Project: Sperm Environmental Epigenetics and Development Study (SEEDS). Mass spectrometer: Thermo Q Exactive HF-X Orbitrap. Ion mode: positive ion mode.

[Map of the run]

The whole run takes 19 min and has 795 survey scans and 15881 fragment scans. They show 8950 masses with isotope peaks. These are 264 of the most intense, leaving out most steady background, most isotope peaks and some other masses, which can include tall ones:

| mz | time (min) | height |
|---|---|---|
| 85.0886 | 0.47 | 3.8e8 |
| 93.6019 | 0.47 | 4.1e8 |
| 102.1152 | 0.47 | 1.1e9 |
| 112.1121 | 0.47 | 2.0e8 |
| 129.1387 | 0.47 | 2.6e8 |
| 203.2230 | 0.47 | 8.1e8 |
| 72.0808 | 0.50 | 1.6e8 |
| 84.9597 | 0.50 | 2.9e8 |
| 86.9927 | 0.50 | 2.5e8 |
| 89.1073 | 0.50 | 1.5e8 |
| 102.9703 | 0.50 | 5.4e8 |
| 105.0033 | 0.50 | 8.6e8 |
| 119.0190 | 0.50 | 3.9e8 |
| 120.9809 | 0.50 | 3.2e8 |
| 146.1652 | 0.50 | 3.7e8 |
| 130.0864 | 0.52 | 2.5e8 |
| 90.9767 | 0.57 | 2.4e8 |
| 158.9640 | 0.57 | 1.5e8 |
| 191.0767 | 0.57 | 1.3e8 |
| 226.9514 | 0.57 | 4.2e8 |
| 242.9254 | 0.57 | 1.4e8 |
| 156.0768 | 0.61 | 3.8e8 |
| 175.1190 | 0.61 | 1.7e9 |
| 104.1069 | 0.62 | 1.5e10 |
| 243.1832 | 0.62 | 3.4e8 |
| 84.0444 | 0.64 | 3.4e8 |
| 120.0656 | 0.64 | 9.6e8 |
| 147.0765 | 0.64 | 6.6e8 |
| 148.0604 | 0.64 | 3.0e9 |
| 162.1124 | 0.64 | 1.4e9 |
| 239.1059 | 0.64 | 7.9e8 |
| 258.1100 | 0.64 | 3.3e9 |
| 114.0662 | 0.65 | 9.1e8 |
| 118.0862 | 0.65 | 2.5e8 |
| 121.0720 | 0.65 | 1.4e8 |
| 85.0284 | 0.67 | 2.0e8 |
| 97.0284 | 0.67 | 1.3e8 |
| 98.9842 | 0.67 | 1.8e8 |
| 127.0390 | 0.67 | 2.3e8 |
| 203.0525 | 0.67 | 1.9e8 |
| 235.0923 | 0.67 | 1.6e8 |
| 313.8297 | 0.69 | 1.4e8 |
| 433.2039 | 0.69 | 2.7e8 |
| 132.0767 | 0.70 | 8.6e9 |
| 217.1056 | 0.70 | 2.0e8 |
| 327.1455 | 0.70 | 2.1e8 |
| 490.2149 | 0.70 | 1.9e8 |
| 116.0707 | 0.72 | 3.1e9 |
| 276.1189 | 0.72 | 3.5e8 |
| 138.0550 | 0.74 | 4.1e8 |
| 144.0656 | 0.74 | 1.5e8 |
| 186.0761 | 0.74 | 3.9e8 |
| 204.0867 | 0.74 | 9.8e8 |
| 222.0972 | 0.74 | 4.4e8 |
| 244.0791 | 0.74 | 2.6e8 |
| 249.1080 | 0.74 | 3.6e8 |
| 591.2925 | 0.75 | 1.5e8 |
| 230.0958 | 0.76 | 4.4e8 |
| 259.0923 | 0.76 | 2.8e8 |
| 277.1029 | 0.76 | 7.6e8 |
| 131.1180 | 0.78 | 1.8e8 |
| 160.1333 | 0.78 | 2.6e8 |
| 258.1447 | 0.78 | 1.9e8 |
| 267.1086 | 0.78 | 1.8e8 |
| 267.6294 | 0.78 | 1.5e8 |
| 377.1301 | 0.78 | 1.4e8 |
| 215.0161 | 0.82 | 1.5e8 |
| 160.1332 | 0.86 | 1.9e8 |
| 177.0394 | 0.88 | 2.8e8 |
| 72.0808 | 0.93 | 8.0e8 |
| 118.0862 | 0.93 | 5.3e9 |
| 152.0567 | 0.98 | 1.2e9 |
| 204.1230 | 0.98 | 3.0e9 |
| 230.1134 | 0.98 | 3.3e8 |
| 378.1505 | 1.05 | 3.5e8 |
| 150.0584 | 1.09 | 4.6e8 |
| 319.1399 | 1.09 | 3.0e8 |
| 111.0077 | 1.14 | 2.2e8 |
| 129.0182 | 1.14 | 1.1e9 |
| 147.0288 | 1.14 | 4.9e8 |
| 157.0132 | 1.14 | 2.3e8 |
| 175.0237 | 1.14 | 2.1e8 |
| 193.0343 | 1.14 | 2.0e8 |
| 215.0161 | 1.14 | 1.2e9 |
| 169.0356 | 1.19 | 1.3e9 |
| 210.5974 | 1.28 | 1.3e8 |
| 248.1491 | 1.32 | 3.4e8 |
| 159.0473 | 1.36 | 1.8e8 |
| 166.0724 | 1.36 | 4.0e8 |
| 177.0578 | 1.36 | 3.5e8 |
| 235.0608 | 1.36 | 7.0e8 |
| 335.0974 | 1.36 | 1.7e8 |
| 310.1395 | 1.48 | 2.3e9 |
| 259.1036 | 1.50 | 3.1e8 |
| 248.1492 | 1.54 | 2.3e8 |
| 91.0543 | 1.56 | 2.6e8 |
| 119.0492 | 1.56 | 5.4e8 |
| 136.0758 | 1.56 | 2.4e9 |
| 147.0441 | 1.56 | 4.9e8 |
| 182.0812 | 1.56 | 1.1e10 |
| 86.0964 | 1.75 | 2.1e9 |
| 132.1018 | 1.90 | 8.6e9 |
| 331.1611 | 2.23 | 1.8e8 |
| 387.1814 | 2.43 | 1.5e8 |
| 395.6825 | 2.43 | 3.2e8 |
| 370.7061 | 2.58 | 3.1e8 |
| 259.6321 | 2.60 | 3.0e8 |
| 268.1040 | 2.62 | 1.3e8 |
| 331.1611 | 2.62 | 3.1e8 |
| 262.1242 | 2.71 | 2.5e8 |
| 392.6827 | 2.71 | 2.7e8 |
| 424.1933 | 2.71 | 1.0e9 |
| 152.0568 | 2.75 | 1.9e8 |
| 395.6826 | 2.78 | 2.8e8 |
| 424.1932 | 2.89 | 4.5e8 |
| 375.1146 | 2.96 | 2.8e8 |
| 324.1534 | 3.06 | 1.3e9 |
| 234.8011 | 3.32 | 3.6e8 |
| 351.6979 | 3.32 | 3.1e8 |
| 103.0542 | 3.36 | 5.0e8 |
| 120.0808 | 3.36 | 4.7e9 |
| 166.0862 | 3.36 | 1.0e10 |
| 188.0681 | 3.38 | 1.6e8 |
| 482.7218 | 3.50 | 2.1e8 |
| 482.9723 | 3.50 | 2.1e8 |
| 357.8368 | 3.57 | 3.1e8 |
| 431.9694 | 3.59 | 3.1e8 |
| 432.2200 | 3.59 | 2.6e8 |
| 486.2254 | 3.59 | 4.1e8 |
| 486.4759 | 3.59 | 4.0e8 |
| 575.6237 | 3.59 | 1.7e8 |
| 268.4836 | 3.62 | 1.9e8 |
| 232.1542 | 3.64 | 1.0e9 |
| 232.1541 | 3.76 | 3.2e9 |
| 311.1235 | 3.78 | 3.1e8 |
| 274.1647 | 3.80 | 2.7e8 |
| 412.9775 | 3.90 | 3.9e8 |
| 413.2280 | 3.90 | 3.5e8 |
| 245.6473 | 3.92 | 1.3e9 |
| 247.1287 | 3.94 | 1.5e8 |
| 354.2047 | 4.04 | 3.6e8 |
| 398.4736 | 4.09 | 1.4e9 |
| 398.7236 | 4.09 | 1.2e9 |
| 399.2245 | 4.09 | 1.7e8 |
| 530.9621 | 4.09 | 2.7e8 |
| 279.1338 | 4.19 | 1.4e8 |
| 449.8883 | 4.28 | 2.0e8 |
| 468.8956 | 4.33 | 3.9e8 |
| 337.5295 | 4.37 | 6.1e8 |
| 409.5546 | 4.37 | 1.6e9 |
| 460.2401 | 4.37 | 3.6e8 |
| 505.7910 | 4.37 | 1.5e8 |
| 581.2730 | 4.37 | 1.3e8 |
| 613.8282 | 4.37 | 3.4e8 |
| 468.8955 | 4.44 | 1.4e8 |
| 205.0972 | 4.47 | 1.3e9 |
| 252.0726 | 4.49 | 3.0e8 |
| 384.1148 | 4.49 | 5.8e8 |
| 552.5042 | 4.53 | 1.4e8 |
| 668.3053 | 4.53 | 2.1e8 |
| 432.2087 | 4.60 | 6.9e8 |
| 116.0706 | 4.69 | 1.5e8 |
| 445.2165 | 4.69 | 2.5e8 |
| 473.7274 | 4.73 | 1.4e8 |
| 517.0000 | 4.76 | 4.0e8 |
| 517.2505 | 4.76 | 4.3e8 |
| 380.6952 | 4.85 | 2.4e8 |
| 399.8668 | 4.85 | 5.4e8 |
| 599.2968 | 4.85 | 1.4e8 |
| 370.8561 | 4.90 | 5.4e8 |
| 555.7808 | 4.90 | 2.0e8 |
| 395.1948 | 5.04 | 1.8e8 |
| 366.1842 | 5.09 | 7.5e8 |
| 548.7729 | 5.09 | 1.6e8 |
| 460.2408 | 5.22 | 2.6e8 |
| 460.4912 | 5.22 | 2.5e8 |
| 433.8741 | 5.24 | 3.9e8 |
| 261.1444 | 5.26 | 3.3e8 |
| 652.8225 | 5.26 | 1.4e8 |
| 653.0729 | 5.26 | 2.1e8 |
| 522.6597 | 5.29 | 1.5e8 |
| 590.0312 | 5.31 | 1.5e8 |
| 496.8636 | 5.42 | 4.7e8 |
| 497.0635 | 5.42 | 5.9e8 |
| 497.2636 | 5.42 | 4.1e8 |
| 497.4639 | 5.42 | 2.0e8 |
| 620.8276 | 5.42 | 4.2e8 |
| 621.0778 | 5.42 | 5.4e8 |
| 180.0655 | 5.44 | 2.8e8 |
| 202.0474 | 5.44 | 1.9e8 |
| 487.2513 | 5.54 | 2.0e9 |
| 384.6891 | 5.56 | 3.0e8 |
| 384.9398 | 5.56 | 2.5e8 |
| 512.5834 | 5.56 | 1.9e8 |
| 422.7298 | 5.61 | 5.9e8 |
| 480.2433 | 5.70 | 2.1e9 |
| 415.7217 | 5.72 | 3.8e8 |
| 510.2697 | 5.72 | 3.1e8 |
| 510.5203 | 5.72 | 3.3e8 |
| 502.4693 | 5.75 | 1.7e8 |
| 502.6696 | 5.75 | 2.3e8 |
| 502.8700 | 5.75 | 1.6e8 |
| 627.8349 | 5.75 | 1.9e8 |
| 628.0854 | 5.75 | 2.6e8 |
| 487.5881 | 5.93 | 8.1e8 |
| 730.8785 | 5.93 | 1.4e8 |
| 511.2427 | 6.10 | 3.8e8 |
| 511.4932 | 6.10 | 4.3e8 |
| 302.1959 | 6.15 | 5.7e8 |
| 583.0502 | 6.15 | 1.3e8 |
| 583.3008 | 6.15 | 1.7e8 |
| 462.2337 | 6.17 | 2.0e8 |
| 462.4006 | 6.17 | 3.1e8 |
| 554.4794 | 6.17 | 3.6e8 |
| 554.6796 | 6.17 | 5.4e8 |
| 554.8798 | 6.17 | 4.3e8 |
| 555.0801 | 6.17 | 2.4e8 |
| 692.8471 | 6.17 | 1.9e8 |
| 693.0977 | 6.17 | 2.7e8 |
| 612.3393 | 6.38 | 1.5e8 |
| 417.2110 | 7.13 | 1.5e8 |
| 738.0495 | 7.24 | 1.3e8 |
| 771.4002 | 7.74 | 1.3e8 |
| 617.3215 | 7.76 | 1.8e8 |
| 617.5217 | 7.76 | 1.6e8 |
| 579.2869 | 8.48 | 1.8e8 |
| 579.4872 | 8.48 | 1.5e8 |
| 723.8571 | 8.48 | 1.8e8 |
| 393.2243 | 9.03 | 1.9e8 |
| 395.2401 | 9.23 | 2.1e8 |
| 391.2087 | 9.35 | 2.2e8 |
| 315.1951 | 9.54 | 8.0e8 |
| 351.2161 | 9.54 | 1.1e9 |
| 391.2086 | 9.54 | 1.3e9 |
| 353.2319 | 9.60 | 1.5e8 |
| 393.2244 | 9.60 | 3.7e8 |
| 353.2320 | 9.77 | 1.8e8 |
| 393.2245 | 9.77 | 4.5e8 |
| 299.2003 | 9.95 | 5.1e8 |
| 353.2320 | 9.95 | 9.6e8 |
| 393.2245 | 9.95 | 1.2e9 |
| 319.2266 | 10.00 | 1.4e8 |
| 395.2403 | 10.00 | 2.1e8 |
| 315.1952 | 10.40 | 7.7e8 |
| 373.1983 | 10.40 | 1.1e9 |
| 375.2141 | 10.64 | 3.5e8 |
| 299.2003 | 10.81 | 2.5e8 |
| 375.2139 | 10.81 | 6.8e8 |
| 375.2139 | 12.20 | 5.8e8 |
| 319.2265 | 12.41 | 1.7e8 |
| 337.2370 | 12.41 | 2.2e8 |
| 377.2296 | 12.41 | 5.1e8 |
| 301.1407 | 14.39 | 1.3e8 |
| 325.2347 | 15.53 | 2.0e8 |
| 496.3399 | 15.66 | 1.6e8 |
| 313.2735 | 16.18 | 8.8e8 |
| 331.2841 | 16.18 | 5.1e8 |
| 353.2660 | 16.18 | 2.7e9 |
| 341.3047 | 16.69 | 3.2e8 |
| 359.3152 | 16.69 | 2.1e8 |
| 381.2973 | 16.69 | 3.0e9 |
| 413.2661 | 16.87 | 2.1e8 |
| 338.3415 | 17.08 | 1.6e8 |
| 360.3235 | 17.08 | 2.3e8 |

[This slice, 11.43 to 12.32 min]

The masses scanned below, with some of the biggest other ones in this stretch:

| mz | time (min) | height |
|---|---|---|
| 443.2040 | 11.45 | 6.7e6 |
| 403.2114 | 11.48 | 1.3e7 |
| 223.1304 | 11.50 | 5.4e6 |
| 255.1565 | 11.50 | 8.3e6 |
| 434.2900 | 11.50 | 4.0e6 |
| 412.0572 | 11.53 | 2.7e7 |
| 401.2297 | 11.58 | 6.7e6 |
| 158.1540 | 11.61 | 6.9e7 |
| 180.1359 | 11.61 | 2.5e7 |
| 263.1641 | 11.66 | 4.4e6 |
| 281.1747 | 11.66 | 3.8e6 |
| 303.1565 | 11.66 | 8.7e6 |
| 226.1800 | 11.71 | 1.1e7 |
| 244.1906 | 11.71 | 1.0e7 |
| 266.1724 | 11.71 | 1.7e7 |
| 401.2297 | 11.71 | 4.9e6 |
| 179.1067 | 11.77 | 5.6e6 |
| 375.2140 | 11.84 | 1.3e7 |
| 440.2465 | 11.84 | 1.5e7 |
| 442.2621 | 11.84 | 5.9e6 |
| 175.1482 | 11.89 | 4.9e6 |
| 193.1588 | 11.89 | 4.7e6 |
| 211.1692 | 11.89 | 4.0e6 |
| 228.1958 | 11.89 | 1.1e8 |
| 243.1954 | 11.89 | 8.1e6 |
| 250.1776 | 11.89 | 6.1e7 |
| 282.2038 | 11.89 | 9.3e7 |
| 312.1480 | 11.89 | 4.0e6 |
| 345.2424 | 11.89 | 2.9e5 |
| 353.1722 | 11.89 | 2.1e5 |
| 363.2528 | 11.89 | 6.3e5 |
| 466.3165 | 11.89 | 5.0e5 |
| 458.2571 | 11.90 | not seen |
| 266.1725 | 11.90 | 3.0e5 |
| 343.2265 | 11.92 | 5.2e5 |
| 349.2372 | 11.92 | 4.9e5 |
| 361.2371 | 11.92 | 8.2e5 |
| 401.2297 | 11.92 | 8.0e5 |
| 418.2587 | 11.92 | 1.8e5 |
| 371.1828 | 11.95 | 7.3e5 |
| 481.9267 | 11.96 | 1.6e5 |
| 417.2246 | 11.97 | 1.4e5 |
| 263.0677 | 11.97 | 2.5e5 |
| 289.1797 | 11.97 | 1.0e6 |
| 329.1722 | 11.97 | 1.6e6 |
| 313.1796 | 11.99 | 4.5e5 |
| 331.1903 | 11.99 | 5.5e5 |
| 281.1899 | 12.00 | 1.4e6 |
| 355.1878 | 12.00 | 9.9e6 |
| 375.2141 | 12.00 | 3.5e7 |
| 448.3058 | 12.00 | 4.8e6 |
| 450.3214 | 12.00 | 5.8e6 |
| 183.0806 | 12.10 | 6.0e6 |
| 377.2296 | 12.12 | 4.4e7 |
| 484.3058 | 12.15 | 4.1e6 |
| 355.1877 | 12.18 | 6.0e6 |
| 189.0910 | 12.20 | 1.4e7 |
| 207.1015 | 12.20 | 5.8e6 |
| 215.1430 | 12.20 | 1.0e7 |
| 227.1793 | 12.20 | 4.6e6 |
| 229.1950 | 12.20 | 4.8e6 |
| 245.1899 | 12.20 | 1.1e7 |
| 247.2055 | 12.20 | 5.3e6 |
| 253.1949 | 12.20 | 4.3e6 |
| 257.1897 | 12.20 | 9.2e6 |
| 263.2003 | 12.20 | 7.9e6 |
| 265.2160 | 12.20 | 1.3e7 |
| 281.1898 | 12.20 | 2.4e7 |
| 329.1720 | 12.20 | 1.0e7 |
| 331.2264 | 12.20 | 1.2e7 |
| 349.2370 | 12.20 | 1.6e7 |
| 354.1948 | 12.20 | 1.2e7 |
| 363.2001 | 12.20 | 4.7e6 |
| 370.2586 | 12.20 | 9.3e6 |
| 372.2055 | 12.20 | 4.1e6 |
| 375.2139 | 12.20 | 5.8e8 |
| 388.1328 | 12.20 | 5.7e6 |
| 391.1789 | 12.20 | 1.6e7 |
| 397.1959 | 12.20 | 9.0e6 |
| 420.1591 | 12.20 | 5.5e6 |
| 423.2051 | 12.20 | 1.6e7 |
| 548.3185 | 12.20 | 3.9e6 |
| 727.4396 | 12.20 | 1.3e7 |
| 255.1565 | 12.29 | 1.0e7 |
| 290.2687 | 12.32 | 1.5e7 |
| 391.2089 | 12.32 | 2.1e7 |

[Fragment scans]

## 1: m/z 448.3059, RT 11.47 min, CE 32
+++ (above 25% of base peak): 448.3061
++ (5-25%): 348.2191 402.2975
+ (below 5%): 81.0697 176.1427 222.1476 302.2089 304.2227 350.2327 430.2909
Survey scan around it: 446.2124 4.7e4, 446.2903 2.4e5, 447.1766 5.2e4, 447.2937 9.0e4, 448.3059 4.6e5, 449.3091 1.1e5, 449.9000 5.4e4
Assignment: The ion is C26H42NO5+. A better scan would help confirm this.

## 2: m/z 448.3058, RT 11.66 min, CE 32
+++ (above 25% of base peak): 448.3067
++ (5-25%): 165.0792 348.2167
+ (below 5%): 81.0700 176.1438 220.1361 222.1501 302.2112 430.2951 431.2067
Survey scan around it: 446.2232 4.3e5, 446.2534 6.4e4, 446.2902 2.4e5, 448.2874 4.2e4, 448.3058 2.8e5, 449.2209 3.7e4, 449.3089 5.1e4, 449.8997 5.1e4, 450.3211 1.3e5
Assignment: The ion is C26H42NO5+.
Fragment ions: 448.3067 C26H42NO5+ precursor | 430.2951 C26H40NO4+ | 348.2167 C20H30NO4+ | 302.2112 C19H28NO2+ | 176.1438 C12H18N+ | 165.0792 C9H11NO2+• | 81.0700 C6H9+

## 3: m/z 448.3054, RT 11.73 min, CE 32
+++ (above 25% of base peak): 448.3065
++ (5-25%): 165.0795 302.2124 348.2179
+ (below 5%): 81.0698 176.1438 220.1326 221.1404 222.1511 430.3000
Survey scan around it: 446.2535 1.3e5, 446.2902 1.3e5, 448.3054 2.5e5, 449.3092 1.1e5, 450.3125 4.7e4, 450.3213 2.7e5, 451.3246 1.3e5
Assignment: The ion is C26H42NO5+.
Fragment ions: 448.3065 C26H42NO5+ precursor | 348.2179 C20H30NO4+ | 302.2124 C19H28NO2+ | 220.1326 C13H18NO2+ | 176.1438 C12H18N+ | 165.0795 C9H11NO2+• | 81.0698 C6H9+

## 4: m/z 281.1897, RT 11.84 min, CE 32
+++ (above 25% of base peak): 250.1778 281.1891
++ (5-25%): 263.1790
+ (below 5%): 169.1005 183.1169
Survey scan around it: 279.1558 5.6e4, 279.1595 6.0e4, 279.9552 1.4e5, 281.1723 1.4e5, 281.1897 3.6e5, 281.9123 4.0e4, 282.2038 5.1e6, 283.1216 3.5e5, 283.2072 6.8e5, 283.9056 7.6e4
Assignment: Tentative composition C20H25O+. Some main peaks are unassigned, so the spectrum may be mixed.

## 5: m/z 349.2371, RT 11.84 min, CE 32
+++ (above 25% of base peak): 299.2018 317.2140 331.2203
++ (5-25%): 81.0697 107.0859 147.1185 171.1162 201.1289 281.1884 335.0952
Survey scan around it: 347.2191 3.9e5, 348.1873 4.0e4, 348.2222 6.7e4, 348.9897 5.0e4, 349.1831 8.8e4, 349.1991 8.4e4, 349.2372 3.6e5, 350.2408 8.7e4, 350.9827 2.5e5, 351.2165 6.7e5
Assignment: The ion is C21H33O4+. A better scan would help confirm this.

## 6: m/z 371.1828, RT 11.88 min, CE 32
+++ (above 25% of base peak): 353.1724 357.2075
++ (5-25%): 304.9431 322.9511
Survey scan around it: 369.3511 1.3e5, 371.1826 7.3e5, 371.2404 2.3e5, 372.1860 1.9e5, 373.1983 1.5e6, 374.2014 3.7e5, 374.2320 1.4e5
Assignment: Tentative composition C20H28NaO5+. A better scan would help confirm this.
Fragment ions: 353.1724 C20H26NaO4+

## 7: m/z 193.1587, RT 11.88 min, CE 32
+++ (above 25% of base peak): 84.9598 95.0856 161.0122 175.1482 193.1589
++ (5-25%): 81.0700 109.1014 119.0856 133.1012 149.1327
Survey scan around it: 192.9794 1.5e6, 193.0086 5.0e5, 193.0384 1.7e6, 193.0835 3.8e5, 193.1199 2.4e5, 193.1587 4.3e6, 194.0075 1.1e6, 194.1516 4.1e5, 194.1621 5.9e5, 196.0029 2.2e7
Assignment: The ion is C13H21O+. May be an in-source fragment.
Fragment ions: 193.1589 C13H21O+ precursor | 175.1482 C13H19+ | 149.1327 C11H17+ | 133.1012 C10H13+ | 119.0856 C9H11+ | 109.1014 C8H13+ | 95.0856 C7H11+ | 81.0700 C6H9+

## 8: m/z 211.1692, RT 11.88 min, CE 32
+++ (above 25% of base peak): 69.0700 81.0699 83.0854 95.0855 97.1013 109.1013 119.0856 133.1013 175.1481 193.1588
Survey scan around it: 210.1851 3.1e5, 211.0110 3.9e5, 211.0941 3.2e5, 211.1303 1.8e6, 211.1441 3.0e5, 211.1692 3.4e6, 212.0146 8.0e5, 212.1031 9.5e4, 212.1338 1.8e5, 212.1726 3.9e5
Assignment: The ion is C13H23O2+.
Fragment ions: 193.1588 C13H21O+ | 175.1481 C13H19+ | 133.1013 C10H13+ | 109.1013 C8H13+ | 97.1013 C7H13+ | 95.0855 C7H11+ | 83.0854 C6H11+ | 81.0699 C6H9+ | 69.0700 C5H9+

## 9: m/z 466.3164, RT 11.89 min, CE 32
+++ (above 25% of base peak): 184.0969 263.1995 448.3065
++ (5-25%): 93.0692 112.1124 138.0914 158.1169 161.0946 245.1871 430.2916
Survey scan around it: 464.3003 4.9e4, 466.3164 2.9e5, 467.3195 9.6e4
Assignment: Ion C26H44NO6+, likely [M+H]+ of C26H43NO6; structure open.
Fragment ions: 448.3065 C26H42NO5+ | 184.0969 C9H14NO3+ | 158.1169 C8H16NO2+ | 138.0914 C8H12NO+ | 112.1124 C7H14N+ | 93.0692 C7H9+

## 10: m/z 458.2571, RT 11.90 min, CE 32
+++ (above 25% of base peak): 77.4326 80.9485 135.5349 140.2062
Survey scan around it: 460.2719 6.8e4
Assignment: Tentative composition C23H40NO6S+. Another ion of the same compound would help confirm this. Some main peaks are unassigned, so the spectrum may be mixed.

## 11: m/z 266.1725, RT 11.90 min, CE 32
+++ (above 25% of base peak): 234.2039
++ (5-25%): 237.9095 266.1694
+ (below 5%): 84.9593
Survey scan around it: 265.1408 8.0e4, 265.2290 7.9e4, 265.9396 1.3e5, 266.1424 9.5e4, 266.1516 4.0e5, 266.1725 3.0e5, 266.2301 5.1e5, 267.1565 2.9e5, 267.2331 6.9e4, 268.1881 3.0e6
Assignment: The ion is C13H25NNaO3+. Another ion of the same compound would help confirm this. Some main peaks are unassigned, so the spectrum may be mixed. The spectrum may be mixed.

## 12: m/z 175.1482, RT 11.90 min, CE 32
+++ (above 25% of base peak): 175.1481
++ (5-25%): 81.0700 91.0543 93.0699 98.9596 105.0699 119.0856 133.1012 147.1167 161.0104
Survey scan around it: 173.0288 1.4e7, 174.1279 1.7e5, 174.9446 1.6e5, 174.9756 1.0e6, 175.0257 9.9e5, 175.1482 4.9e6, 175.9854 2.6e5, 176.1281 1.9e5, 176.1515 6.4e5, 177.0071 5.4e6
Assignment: Appears at about the same time as scan 8, and the two masses fit one molecule, C13H22O2, as [M+H]+ there and [M+H-2H2O]+ here. That would make the ion C13H19+.
Fragment ions: 175.1481 C13H19+ precursor | 147.1167 C11H15+ | 133.1012 C10H13+ | 119.0856 C9H11+ | 105.0699 C8H9+ | 93.0699 C7H9+ | 91.0543 C7H7+ | 81.0700 C6H9+

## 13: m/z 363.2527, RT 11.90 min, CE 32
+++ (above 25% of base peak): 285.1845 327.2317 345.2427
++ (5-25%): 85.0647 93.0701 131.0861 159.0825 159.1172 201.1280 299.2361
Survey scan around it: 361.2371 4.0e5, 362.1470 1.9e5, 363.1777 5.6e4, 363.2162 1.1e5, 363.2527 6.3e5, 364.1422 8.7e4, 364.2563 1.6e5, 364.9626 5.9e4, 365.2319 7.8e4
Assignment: The ion is C22H35O4+.
Fragment ions: 345.2427 C22H33O3+ | 327.2317 C22H31O2+ | 299.2361 C21H31O+ | 285.1845 C19H25O2+ | 201.1280 C14H17O+ | 159.1172 C12H15+ | 131.0861 C10H11+ | 93.0701 C7H9+ | 85.0647 C5H9O+

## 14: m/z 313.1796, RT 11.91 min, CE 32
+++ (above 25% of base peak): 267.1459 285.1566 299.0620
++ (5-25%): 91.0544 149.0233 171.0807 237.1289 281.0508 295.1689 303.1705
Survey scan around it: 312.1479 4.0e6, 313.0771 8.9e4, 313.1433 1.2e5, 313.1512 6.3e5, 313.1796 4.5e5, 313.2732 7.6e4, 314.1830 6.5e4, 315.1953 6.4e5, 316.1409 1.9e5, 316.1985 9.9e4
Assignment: Fragments with one fitting formula: 91.0544 C7H7+. Often a marker: 91.0544 (benzyl or tropylium); isomers are possible. The spectrum may be mixed.

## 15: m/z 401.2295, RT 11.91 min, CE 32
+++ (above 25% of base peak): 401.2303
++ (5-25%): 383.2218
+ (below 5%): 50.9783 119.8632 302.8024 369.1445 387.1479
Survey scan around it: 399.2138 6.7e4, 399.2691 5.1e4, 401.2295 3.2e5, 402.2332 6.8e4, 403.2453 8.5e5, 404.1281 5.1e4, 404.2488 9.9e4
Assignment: Tentative composition C22H34NaO5+. A better scan would help confirm this.

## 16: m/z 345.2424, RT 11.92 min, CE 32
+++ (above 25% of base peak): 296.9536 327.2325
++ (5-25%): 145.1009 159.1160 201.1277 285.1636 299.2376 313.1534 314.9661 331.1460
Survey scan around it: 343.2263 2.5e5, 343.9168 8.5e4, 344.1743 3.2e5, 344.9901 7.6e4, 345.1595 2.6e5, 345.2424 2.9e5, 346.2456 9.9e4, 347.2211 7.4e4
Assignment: Elutes with scan 13, which has this ion among its fragments, so it may be a piece formed before the scan. From this scan alone: Tentative formulas, best first: C22H33O3+, score 0.92. If C22H33O3+: fragment formulas: 327.2325 C22H31O2+, 299.2376 C21H31O+, 201.1277 C14H17O+, 159.1160 C12H15+, 145.1009 C11H13+. Neutral losses: H2O to 327.2325. The spectrum may be mixed.

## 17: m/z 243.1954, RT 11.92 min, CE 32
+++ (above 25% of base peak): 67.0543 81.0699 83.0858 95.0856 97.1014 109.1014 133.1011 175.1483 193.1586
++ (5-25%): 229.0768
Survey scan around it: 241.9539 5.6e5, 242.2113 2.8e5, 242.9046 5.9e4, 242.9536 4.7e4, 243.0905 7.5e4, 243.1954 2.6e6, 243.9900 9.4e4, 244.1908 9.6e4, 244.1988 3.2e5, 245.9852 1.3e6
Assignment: The ion is C14H27O3+.
Fragment ions: 193.1586 C13H21O+ | 175.1483 C13H19+ | 133.1011 C10H13+ | 109.1014 C8H13+ | 97.1014 C7H13+ | 95.0856 C7H11+ | 83.0858 C6H11+ | 81.0699 C6H9+ | 67.0543 C5H7+

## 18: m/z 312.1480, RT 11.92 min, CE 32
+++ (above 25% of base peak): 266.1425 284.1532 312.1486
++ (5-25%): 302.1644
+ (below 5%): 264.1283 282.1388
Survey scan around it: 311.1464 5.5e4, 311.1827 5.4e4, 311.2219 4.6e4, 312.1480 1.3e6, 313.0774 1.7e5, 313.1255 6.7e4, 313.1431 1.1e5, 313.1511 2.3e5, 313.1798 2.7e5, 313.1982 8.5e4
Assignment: Probably not a sample metabolite as such: calcium adduct ion, CaC14H26NO4+.

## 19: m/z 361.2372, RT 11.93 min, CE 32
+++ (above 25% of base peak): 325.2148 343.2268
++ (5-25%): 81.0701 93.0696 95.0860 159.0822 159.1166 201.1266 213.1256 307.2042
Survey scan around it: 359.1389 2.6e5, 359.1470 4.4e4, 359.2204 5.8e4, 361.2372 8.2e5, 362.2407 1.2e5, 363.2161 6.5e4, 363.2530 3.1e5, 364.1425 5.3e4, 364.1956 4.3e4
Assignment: The ion is C22H33O4+.
Fragment ions: 343.2268 C22H31O3+ | 201.1266 C14H17O+ | 159.1166 C12H15+ | 95.0860 C7H11+ | 93.0696 C7H9+ | 81.0701 C6H9+

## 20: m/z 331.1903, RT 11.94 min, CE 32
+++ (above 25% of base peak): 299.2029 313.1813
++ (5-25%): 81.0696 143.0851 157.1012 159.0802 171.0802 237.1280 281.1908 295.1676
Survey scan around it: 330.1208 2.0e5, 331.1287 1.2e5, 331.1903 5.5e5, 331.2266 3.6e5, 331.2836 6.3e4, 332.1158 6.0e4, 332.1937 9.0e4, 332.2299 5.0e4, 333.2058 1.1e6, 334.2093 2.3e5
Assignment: The ion is C20H27O4+.
Fragment ions: 237.1280 C17H17O+ | 171.0802 C12H11O+ | 159.0802 C11H11O+ | 157.1012 C12H13+ | 143.0851 C11H11+ | 81.0696 C6H9+

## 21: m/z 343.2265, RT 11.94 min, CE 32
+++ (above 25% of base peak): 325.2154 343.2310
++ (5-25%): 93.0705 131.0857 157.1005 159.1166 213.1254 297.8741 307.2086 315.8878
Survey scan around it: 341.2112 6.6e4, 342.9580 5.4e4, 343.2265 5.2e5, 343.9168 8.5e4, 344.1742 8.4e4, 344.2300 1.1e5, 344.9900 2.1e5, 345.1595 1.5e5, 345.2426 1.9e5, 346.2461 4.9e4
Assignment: Comes out with scan 19, whose fragments include this mass, so it may be a piece broken off in the ion source. Going by this scan only: Neutral losses: H2O to 325.2154. Fragments with one fitting formula: 159.1166 C12H15+, 131.0857 C10H11+, 93.0705 C7H9+.

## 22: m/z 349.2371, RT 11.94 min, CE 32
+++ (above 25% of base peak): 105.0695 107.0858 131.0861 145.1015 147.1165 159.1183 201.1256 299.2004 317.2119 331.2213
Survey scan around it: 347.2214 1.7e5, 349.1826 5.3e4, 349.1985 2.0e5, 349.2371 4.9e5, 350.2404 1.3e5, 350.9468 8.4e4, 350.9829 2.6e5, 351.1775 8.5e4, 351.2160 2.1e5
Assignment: The ion is C21H33O4+.
Fragment ions: 317.2119 C20H29O3+ | 299.2004 C20H27O2+ | 147.1165 C11H15+ | 145.1015 C11H13+ | 131.0861 C10H11+ | 107.0858 C8H11+ | 105.0695 C8H9+

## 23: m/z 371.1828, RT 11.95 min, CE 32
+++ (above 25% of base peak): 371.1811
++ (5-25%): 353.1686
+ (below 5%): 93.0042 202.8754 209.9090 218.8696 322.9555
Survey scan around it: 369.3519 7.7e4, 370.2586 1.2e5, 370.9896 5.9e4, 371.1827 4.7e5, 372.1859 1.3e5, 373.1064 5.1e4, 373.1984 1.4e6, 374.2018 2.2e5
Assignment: Tentative composition C20H28NaO5+. A better scan would help confirm this.

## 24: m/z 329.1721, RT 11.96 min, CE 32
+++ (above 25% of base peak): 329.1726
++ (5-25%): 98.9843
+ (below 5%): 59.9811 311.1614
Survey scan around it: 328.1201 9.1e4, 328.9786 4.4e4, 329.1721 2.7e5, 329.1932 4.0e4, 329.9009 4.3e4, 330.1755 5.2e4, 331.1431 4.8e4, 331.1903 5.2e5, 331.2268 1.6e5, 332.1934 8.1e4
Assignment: Tentative composition C18H26NaO4+. A better scan would help confirm this.
Fragment ions: 329.1726 C18H26NaO4+ precursor | 311.1614 C18H24NaO3+

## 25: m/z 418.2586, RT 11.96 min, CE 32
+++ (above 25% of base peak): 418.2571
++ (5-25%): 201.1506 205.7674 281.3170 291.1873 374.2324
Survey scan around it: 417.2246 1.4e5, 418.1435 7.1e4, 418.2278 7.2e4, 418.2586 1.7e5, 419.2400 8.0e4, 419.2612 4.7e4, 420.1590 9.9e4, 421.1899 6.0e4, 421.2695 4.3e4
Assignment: Tentative composition C24H36NO5+.

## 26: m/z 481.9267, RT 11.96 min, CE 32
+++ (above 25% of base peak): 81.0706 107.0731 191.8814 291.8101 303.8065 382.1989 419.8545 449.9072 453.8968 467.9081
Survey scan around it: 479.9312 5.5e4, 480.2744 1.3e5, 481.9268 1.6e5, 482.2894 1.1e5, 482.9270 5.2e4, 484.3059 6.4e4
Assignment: Likely inorganic or metal-containing ion.

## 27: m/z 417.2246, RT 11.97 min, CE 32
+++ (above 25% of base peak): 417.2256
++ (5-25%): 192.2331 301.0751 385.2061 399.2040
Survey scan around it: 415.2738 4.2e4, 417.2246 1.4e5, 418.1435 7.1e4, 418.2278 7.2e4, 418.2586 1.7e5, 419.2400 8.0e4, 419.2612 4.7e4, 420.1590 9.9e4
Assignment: Tentative composition C22H34NaO6+. Another ion of the same compound would help confirm this.

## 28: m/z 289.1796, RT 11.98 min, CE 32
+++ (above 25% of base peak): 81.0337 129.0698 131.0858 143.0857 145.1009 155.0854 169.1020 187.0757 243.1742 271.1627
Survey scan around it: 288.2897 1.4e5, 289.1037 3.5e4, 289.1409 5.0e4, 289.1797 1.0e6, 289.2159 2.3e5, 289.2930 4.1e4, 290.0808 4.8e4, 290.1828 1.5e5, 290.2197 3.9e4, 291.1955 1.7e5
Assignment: The ion is C18H25O3+.
Fragment ions: 243.1742 C17H23O+ | 187.0757 C12H11O2+ | 169.1020 C13H13+ | 155.0854 C12H11+ | 145.1009 C11H13+ | 143.0857 C11H11+ | 131.0858 C10H11+ | 129.0698 C10H9+ | 81.0337 C5H5O+

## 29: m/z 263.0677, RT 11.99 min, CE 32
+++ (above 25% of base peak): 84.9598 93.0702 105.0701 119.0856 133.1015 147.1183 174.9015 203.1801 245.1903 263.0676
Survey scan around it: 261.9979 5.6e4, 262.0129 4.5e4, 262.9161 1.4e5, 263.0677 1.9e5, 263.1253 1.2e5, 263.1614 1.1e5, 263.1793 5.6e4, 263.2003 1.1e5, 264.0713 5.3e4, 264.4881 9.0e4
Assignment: Tentative composition C12H16KO4+. The spectrum may be mixed.

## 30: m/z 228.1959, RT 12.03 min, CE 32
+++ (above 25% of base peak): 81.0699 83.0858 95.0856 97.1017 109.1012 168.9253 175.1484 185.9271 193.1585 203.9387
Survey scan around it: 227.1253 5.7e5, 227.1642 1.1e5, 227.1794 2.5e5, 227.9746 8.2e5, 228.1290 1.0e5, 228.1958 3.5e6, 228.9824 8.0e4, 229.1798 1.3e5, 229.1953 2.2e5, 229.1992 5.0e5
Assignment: Elutes with scan 8, and together they fit one molecule, C13H22O2, as [M+H]+ there and [M+NH4]+ here. That would make the ion C13H26NO2+.
Fragment ions: 193.1585 C13H21O+ | 175.1484 C13H19+ | 109.1012 C8H13+ | 97.1017 C7H13+ | 95.0856 C7H11+ | 83.0858 C6H11+ | 81.0699 C6H9+

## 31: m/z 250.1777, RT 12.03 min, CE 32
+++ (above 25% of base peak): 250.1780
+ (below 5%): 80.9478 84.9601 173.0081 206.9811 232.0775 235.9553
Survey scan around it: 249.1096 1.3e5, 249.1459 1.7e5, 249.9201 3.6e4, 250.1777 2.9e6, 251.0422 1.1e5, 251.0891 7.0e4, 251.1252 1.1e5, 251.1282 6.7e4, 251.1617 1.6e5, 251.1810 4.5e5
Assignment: The ion is C13H25NNaO2+. Another ion of the same compound would help confirm this.

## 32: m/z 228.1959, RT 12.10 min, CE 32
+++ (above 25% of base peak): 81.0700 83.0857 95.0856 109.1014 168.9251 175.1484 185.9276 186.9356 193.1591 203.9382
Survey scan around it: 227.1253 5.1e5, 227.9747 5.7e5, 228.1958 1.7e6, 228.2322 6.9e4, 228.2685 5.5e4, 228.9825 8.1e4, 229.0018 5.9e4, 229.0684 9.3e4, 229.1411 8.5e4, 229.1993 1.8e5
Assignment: This mass peaks at the same time as that of scan 8, and the two masses fit one molecule, C13H22O2, as [M+H]+ there and [M+NH4]+ here. The ion is then C13H26NO2+.
Fragment ions: 193.1591 C13H21O+ | 175.1484 C13H19+ | 109.1014 C8H13+ | 95.0856 C7H11+ | 83.0857 C6H11+ | 81.0700 C6H9+

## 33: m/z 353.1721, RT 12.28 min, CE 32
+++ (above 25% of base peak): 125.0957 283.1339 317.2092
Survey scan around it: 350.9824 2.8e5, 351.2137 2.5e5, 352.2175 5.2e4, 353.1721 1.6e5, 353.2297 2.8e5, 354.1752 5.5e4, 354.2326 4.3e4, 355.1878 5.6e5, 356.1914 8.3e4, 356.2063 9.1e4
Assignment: Tentative composition C20H26NaO4+. A better scan would help confirm this. The spectrum may be mixed.
Fragment ions: 283.1339 C18H19O3+ | 125.0957 C8H13O+

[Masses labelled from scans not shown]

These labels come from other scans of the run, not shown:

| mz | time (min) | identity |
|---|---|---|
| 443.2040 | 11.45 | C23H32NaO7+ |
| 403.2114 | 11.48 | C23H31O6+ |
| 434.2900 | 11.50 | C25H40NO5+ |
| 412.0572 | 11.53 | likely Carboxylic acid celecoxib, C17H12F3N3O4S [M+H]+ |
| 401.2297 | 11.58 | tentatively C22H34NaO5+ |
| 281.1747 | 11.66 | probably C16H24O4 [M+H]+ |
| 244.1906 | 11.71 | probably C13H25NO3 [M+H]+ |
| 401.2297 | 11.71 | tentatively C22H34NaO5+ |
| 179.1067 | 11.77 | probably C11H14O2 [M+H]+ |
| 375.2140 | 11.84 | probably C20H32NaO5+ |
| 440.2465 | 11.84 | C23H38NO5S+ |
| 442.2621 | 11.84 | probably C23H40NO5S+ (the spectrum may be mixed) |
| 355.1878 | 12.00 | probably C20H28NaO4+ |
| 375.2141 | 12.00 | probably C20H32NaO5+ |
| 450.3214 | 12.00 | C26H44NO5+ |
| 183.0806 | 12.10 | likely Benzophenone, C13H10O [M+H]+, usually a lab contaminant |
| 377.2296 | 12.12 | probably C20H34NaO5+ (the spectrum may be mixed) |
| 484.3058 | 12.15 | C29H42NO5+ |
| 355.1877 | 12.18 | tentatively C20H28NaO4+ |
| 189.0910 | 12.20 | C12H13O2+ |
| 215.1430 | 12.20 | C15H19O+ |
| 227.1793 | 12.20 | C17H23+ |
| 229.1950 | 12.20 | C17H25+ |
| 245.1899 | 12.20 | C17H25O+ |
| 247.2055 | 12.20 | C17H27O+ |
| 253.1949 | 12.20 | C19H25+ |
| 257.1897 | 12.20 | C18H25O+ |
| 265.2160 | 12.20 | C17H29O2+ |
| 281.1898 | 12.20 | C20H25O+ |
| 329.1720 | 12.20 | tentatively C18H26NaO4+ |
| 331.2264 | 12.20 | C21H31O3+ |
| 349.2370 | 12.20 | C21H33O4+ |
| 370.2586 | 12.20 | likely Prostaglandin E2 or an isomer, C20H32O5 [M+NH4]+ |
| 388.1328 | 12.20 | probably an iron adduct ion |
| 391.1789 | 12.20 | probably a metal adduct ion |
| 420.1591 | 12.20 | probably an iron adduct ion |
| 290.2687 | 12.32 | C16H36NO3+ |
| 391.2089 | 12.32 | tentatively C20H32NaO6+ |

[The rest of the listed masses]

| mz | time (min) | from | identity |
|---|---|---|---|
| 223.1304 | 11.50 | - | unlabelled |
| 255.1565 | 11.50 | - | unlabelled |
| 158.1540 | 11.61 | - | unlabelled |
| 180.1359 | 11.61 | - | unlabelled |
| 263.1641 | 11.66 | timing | probably [M+H-H2O]+ of the molecule that gives 281.1747 (C16H24O4) |
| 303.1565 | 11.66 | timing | probably [M+Na]+ of the molecule that gives 281.1747 (C16H24O4) |
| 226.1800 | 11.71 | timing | probably [M+H-H2O]+ of the molecule that gives 244.1906 (C13H25NO3) |
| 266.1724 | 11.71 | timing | probably [M+Na]+ of the molecule that gives 244.1906 (C13H25NO3) |
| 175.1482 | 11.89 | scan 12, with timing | probably [M+H-2H2O]+ of the molecule that gives 228.1958 (C13H22O2) |
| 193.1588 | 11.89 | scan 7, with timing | probably [M+H-H2O]+ of the molecule that gives 228.1958 (C13H22O2) |
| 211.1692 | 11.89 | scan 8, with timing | probably [M+H]+ of the molecule that gives 228.1958 (C13H22O2) |
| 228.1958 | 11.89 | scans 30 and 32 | C13H26NO2+, which with 211.1692, 193.1588 and 175.1482 fits [M+NH4]+ of C13H22O2 |
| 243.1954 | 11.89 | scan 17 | C14H27O3+ |
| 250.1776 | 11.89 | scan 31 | probably C13H25NNaO2+ |
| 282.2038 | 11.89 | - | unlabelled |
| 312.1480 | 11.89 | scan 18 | probably a calcium adduct ion |
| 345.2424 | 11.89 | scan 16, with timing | probably an in-source fragment of the molecule that gives 363.2528 (C22H35O4+) |
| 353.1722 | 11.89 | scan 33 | tentatively C20H26NaO4+ (the spectrum may be mixed) |
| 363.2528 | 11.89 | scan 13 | C22H35O4+ |
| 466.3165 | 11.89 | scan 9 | probably C26H43NO6 [M+H]+ |
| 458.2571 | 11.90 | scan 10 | tentatively C23H40NO6S+ (the spectrum may be mixed) (not in the survey scan, so doubtful) |
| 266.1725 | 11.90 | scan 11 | probably C13H25NNaO3+ (the spectrum may be mixed) |
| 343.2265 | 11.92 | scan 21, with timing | probably an in-source fragment of the molecule that gives 361.2371 (C22H33O4+) |
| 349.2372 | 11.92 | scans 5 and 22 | probably C21H33O4+ |
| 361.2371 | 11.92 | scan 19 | C22H33O4+ |
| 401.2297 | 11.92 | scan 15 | tentatively C22H34NaO5+ |
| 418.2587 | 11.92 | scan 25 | tentatively C24H36NO5+ |
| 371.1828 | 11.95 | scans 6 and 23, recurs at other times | tentatively C20H28NaO5+ (perhaps background, or a peak's tail) |
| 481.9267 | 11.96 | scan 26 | probably an inorganic or metal-containing ion |
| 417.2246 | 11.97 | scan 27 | tentatively C22H34NaO6+ |
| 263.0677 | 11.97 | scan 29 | tentatively C12H16KO4+ (the spectrum may be mixed) |
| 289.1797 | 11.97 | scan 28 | C18H25O3+ |
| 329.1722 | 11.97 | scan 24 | tentatively C18H26NaO4+ |
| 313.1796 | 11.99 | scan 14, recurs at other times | unlabelled (perhaps background, or a peak's tail) |
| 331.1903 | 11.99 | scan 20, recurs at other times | C20H27O4+ (perhaps background, or a peak's tail) |
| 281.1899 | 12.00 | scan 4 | tentatively C20H25O+ (the spectrum may be mixed) |
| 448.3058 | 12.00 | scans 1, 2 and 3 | probably C26H42NO5+ |
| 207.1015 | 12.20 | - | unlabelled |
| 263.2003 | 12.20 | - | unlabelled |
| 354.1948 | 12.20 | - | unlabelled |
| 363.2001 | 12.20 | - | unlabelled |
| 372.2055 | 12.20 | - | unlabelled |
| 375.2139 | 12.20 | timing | probably [M+Na]+ of the molecule that gives 370.2586 (likely Prostaglandin E2 or an isomer) |
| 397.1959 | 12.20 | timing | probably [M+2Na-H]+ of the molecule that gives 370.2586 (likely Prostaglandin E2 or an isomer) |
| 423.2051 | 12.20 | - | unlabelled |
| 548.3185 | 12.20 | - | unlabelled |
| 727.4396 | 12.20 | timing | probably [2M+Na]+ of the molecule that gives 370.2586 (likely Prostaglandin E2 or an isomer) |
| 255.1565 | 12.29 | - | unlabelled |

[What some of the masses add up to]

- At 11.66 min, 3 masses probably come from one molecule, C16H24O4: 281.1747 [M+H]+, 303.1565 [M+Na]+ and 263.1641 [M+H-H2O]+.
- At 11.71 min, 3 masses probably come from one molecule, C13H25NO3: 244.1906 [M+H]+, 266.1724 [M+Na]+ and 226.1800 [M+H-H2O]+.
- At 11.89 min, 4 masses probably come from one molecule, C13H22O2: 228.1958 [M+NH4]+, 211.1692 [M+H]+, 193.1588 [M+H-H2O]+ and 175.1482 [M+H-2H2O]+.
- At 12.20 min, 4 masses probably come from one molecule, likely Prostaglandin E2 or an isomer (C20H32O5): 370.2586 [M+NH4]+, 375.2139 [M+Na]+, 397.1959 [M+2Na-H]+ and 727.4396 [2M+Na]+.